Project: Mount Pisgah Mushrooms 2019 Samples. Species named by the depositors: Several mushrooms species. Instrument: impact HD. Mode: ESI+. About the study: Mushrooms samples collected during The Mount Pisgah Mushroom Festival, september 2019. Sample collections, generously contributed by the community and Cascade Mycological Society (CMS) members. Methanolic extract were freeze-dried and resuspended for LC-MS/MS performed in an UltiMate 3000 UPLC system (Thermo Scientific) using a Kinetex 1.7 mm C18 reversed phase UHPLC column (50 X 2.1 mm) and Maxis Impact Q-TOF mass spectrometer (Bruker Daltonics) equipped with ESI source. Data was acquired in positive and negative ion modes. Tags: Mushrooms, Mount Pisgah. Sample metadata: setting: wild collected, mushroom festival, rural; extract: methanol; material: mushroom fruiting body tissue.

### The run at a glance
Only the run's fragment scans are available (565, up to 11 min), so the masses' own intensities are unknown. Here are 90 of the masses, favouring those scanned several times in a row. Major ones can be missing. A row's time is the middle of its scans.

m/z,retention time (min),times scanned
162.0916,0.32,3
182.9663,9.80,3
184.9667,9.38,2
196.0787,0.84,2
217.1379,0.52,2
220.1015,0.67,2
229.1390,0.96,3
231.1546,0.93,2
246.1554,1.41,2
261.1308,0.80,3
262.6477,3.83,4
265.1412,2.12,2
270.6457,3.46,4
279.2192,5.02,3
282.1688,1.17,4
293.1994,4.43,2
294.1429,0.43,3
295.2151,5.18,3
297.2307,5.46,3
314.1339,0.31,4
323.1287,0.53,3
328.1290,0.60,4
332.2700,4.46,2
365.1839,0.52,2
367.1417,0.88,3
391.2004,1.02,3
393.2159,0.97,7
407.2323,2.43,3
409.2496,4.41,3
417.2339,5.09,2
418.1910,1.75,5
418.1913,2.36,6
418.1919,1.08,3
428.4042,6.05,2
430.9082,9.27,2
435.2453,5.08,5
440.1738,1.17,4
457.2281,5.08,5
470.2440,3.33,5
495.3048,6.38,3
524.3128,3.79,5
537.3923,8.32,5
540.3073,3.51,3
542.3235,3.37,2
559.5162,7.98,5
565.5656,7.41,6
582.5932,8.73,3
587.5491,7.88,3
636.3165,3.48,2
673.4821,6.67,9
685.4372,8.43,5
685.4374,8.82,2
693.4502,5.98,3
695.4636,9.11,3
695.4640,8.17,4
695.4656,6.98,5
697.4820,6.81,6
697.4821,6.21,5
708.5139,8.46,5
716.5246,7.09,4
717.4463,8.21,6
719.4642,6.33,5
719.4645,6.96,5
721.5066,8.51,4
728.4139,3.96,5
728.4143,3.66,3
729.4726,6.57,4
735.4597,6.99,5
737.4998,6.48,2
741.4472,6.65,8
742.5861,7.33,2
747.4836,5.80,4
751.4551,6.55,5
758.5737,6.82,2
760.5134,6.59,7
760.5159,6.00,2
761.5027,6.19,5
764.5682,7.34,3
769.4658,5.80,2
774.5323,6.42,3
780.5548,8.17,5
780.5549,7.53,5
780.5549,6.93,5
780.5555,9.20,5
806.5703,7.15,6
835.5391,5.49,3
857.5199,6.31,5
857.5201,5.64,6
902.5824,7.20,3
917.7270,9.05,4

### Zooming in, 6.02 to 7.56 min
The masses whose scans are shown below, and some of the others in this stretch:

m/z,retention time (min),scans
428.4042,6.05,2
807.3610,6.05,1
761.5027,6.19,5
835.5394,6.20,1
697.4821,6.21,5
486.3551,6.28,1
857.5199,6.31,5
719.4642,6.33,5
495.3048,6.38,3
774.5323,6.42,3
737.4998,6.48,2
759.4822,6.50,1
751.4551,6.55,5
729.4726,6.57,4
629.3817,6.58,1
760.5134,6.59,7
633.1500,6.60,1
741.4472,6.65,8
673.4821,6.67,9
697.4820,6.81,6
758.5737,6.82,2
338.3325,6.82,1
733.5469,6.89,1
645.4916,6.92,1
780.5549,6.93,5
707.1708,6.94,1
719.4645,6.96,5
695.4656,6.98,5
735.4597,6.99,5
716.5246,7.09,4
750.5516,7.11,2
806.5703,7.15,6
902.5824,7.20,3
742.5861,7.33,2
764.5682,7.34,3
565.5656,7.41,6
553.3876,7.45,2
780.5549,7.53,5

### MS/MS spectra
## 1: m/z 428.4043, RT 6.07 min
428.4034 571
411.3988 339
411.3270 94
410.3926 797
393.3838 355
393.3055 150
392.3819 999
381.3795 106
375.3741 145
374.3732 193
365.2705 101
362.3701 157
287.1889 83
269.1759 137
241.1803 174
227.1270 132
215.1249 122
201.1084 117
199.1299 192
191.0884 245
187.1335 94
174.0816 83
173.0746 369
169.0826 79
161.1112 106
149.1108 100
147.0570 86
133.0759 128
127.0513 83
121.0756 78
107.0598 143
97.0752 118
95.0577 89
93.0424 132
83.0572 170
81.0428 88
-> Precursor loses H2O to 410.3926, 2 H2O to 392.3819, 3 H2O to 374.3732. Small ions: 133.0759 C8H9N2+, 121.0756 C7H9N2+, 107.0598 C6H7N2+, 97.0752 C5H9N2+.

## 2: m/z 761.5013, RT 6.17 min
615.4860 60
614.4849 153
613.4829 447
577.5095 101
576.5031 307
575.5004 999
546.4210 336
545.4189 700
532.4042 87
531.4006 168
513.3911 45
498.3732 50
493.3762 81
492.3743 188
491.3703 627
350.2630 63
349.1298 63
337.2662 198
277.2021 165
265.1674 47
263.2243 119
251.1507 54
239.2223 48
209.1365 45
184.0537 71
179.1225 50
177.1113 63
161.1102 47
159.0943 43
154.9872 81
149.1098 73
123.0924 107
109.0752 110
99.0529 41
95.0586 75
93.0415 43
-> Small ions: 123.0924 C7H11N2+, 109.0752 C6H9N2+.

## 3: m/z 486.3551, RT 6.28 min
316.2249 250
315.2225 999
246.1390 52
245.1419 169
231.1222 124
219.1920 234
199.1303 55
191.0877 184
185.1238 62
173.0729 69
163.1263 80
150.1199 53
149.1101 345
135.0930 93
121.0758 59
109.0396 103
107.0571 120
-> Small ions: 121.0758 C7H9N2+, 109.0396 C5H5N2O+.

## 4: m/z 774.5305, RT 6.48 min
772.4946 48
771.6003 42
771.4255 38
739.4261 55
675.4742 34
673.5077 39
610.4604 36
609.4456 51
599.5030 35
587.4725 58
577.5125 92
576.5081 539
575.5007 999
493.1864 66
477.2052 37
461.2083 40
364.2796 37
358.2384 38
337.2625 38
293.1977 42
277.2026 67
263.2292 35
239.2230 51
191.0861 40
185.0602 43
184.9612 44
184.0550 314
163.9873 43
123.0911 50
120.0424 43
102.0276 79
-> Tentative composition C41H77NO10P+.
Assigned peaks:
  m/z 191.0861 C15H11+
  m/z 575.5007 C37H67O4+ loss of C4H10NO6P
  m/z 576.5081 C37H68O4+•

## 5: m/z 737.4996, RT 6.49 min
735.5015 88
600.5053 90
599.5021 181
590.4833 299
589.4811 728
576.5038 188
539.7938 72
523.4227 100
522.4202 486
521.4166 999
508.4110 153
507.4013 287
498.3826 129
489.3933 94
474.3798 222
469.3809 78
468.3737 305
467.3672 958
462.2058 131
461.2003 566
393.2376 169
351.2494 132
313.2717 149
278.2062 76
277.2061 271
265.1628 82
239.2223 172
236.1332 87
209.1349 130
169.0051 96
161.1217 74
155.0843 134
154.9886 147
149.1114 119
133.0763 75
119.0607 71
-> Small ions: 133.0763 C8H9N2+, 119.0607 C7H7N2+.

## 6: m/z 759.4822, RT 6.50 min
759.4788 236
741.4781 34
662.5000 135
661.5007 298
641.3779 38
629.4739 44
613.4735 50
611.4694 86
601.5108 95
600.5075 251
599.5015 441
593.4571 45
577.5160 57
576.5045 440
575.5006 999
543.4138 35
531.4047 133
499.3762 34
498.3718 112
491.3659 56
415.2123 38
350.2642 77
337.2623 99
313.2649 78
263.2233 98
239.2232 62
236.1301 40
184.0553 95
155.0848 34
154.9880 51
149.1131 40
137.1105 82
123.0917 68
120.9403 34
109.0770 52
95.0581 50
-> Precursor loses H3PO4 to 661.5007. Small ions: 123.0917 C7H11N2+.

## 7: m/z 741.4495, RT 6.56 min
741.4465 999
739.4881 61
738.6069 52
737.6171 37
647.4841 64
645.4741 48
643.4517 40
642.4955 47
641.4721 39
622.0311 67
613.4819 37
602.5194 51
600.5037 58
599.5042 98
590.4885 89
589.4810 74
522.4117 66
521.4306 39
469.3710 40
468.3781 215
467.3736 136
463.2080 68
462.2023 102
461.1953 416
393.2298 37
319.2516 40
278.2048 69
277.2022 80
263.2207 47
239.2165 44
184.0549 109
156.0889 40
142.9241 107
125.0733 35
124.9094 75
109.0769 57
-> Small ions: 109.0769 C6H9N2+.

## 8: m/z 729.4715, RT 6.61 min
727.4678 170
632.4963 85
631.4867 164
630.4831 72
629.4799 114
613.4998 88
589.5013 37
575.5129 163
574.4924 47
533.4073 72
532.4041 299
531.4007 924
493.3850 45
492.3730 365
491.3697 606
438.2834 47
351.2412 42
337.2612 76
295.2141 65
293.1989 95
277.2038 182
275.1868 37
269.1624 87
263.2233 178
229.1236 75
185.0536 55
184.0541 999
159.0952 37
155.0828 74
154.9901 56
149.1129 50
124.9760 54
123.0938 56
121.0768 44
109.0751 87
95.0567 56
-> Tentative composition C39H70O10P+. Another ion of the same compound would help confirm this.

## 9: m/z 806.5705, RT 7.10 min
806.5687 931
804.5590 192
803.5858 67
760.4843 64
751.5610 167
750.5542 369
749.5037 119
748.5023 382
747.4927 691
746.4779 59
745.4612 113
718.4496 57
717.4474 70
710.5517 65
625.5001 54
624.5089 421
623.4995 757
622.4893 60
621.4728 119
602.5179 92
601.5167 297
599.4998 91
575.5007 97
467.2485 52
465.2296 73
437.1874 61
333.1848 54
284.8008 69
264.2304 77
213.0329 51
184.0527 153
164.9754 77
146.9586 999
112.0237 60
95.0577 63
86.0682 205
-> Tentative composition C46H81NO8P+. Confidence 0.67.
Assigned peaks:
  m/z 112.0237 CH6NO5+
  m/z 333.1848 C23H25O2+
  m/z 437.1874 C26H30O4P+
  m/z 575.5007 C37H67O4+
  m/z 601.5167 C39H69O4+
  m/z 623.4995 C34H72O7P+ loss of C12H9NO
  m/z 625.5001 C44H65O2+
  m/z 710.5517 C41H77NO6P+ loss of C5H4O2
  m/z 747.4927 C43H72O8P+ loss of C3H9N
  m/z 748.5023 C43H73O8P+•
  m/z 750.5542 C44H79O7P+•
  m/z 751.5610 C44H80O7P+ loss of C2HNO
  m/z 806.5687 C46H81NO8P+ (precursor)

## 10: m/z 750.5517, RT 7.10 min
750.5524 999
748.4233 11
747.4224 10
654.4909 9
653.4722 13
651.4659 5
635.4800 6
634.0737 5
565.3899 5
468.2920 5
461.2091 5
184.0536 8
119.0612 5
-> Composition C41H77NNaO9+; not identified further. A better scan would help confirm this.

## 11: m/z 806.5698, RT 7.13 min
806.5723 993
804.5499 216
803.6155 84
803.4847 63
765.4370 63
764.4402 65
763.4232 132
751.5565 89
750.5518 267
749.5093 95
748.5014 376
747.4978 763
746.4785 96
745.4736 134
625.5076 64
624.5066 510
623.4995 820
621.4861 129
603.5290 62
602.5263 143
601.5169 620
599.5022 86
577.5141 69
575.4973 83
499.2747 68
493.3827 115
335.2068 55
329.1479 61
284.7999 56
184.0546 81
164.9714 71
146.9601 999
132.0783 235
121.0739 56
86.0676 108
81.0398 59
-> Tentative composition C46H81NO8P+. Confidence 0.67.
Assigned peaks:
  m/z 599.5022 C39H67O4+
  m/z 601.5169 C39H69O4+
  m/z 623.4995 C34H72O7P+ loss of C12H9NO
  m/z 747.4978 C43H72O8P+ loss of C3H9N
  m/z 749.5093 C43H74O8P+ loss of C3H7N
  m/z 750.5518 C44H79O7P+•
  m/z 806.5723 C46H81NO8P+ (precursor)

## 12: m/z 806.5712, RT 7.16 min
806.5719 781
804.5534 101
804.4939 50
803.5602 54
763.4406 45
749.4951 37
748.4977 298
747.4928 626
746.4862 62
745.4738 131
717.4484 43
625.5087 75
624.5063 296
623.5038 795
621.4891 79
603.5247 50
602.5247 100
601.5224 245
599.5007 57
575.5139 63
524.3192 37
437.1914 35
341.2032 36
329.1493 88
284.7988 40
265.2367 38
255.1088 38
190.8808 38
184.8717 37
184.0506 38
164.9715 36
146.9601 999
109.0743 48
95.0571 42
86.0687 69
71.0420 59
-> Tentative composition C46H81NO8P+. Confidence 0.67.
Assigned peaks:
  m/z 575.5139 C34H72O4P+
  m/z 599.5007 C39H67O4+
  m/z 621.4891 C41H65O4+
  m/z 747.4928 C43H72O8P+ loss of C3H9N
  m/z 806.5719 C46H81NO8P+ (precursor)

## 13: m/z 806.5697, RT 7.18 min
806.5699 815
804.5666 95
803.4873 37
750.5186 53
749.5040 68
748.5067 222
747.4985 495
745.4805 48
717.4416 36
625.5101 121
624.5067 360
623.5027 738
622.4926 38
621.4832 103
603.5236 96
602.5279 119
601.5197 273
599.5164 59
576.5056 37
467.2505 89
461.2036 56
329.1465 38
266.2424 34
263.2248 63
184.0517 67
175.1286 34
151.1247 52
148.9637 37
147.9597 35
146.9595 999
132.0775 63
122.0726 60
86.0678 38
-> Tentative composition C46H81NO8P+. Confidence 0.67.
Assigned peaks:
  m/z 601.5197 C39H69O4+
  m/z 621.4832 C34H70O7P+ loss of C12H11NO
  m/z 747.4985 C43H72O8P+ loss of C3H9N
  m/z 748.5067 C43H73O8P+•

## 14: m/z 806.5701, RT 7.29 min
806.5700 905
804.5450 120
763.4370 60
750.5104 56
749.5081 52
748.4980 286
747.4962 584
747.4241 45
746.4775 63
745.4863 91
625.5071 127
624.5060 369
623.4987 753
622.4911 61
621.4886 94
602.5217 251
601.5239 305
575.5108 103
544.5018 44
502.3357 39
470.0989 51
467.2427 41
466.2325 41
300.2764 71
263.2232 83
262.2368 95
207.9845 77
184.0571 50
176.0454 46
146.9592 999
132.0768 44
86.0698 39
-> Tentative composition C46H81NO8P+. Confidence 0.67.
Assigned peaks:
  m/z 262.2368 C14H32NO3+
  m/z 601.5239 C42H67NO+•
  m/z 623.4987 C34H72O7P+ loss of C12H9NO
  m/z 747.4962 C43H72O8P+ loss of C3H9N
  m/z 749.5081 C43H74O8P+ loss of C3H7N
  m/z 750.5104 C42H73NO8P+ loss of C4H8
  m/z 806.5700 C46H81NO8P+ (precursor)

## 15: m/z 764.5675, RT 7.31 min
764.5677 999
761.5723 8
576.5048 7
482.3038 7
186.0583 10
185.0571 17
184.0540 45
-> Tentative composition C42H79NNaO9+. Another ion of the same compound would help confirm this.

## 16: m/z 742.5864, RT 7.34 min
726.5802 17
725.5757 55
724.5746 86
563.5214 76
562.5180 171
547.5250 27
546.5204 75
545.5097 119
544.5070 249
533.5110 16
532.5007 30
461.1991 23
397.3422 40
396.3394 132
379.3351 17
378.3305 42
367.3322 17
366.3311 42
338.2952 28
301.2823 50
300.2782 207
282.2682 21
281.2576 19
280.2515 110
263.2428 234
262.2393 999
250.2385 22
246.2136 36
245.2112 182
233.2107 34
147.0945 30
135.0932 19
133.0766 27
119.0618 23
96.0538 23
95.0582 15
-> Tentative composition C42H80NO9+.

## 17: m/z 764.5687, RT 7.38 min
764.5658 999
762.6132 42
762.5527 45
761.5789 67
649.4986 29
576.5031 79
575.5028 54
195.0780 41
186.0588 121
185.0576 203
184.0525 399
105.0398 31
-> Tentatively the lipid HexCer 36:2;O3 (C42H79NO9, [M+Na]+). Another ion of the same compound would help confirm this. Confidence 0.66.
Assigned peaks:
  m/z 184.0525 C12H8O2+•
  m/z 649.4986 C37H70NaO7+ loss of C5H9NO2
  m/z 764.5658 C42H79NNaO9+ (precursor)

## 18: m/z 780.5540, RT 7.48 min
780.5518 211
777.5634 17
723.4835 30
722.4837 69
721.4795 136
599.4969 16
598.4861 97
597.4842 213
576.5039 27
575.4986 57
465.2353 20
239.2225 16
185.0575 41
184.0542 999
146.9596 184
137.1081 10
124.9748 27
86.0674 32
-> Tentative composition C44H79NO8P+. A better scan would help confirm this. Some main peaks are unassigned, so the spectrum may be mixed.

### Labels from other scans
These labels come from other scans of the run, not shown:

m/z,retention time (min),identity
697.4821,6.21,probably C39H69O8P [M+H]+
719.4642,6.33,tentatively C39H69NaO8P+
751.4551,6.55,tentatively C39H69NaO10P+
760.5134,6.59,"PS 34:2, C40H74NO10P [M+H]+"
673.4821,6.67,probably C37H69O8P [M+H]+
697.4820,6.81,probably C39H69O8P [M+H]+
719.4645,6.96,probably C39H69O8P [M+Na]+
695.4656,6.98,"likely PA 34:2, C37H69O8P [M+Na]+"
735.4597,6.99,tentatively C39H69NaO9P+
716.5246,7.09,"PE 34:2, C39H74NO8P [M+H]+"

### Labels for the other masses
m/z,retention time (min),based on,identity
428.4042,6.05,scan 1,unlabelled
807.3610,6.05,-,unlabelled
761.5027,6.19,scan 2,unlabelled
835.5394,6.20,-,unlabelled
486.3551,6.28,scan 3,unlabelled
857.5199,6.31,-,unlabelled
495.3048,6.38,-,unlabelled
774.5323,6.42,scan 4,tentatively C41H77NO10P+
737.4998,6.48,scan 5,unlabelled
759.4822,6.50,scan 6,unlabelled
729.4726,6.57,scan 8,tentatively C39H70O10P+
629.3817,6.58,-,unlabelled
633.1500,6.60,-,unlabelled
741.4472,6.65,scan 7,unlabelled
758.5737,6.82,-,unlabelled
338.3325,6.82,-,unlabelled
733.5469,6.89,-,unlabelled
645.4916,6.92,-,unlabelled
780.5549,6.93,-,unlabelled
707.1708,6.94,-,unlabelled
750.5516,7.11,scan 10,probably C41H77NNaO9+
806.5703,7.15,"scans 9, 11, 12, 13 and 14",tentatively C46H81NO8P+
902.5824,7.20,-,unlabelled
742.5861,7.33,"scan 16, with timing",probably [M+H]+ of the molecule that gives 764.5682 (tentatively HexCer 36:2;O3)
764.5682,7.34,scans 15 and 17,"tentatively HexCer 36:2;O3, C42H79NO9 [M+Na]+"
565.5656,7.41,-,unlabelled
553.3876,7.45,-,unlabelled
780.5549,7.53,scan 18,tentatively C44H79NO8P+ (the spectrum may be mixed)

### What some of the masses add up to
- At 7.34 min, 2 masses probably come from one molecule, tentatively HexCer 36:2;O3 (C42H79NO9): 764.5682 [M+Na]+ and 742.5861 [M+H]+.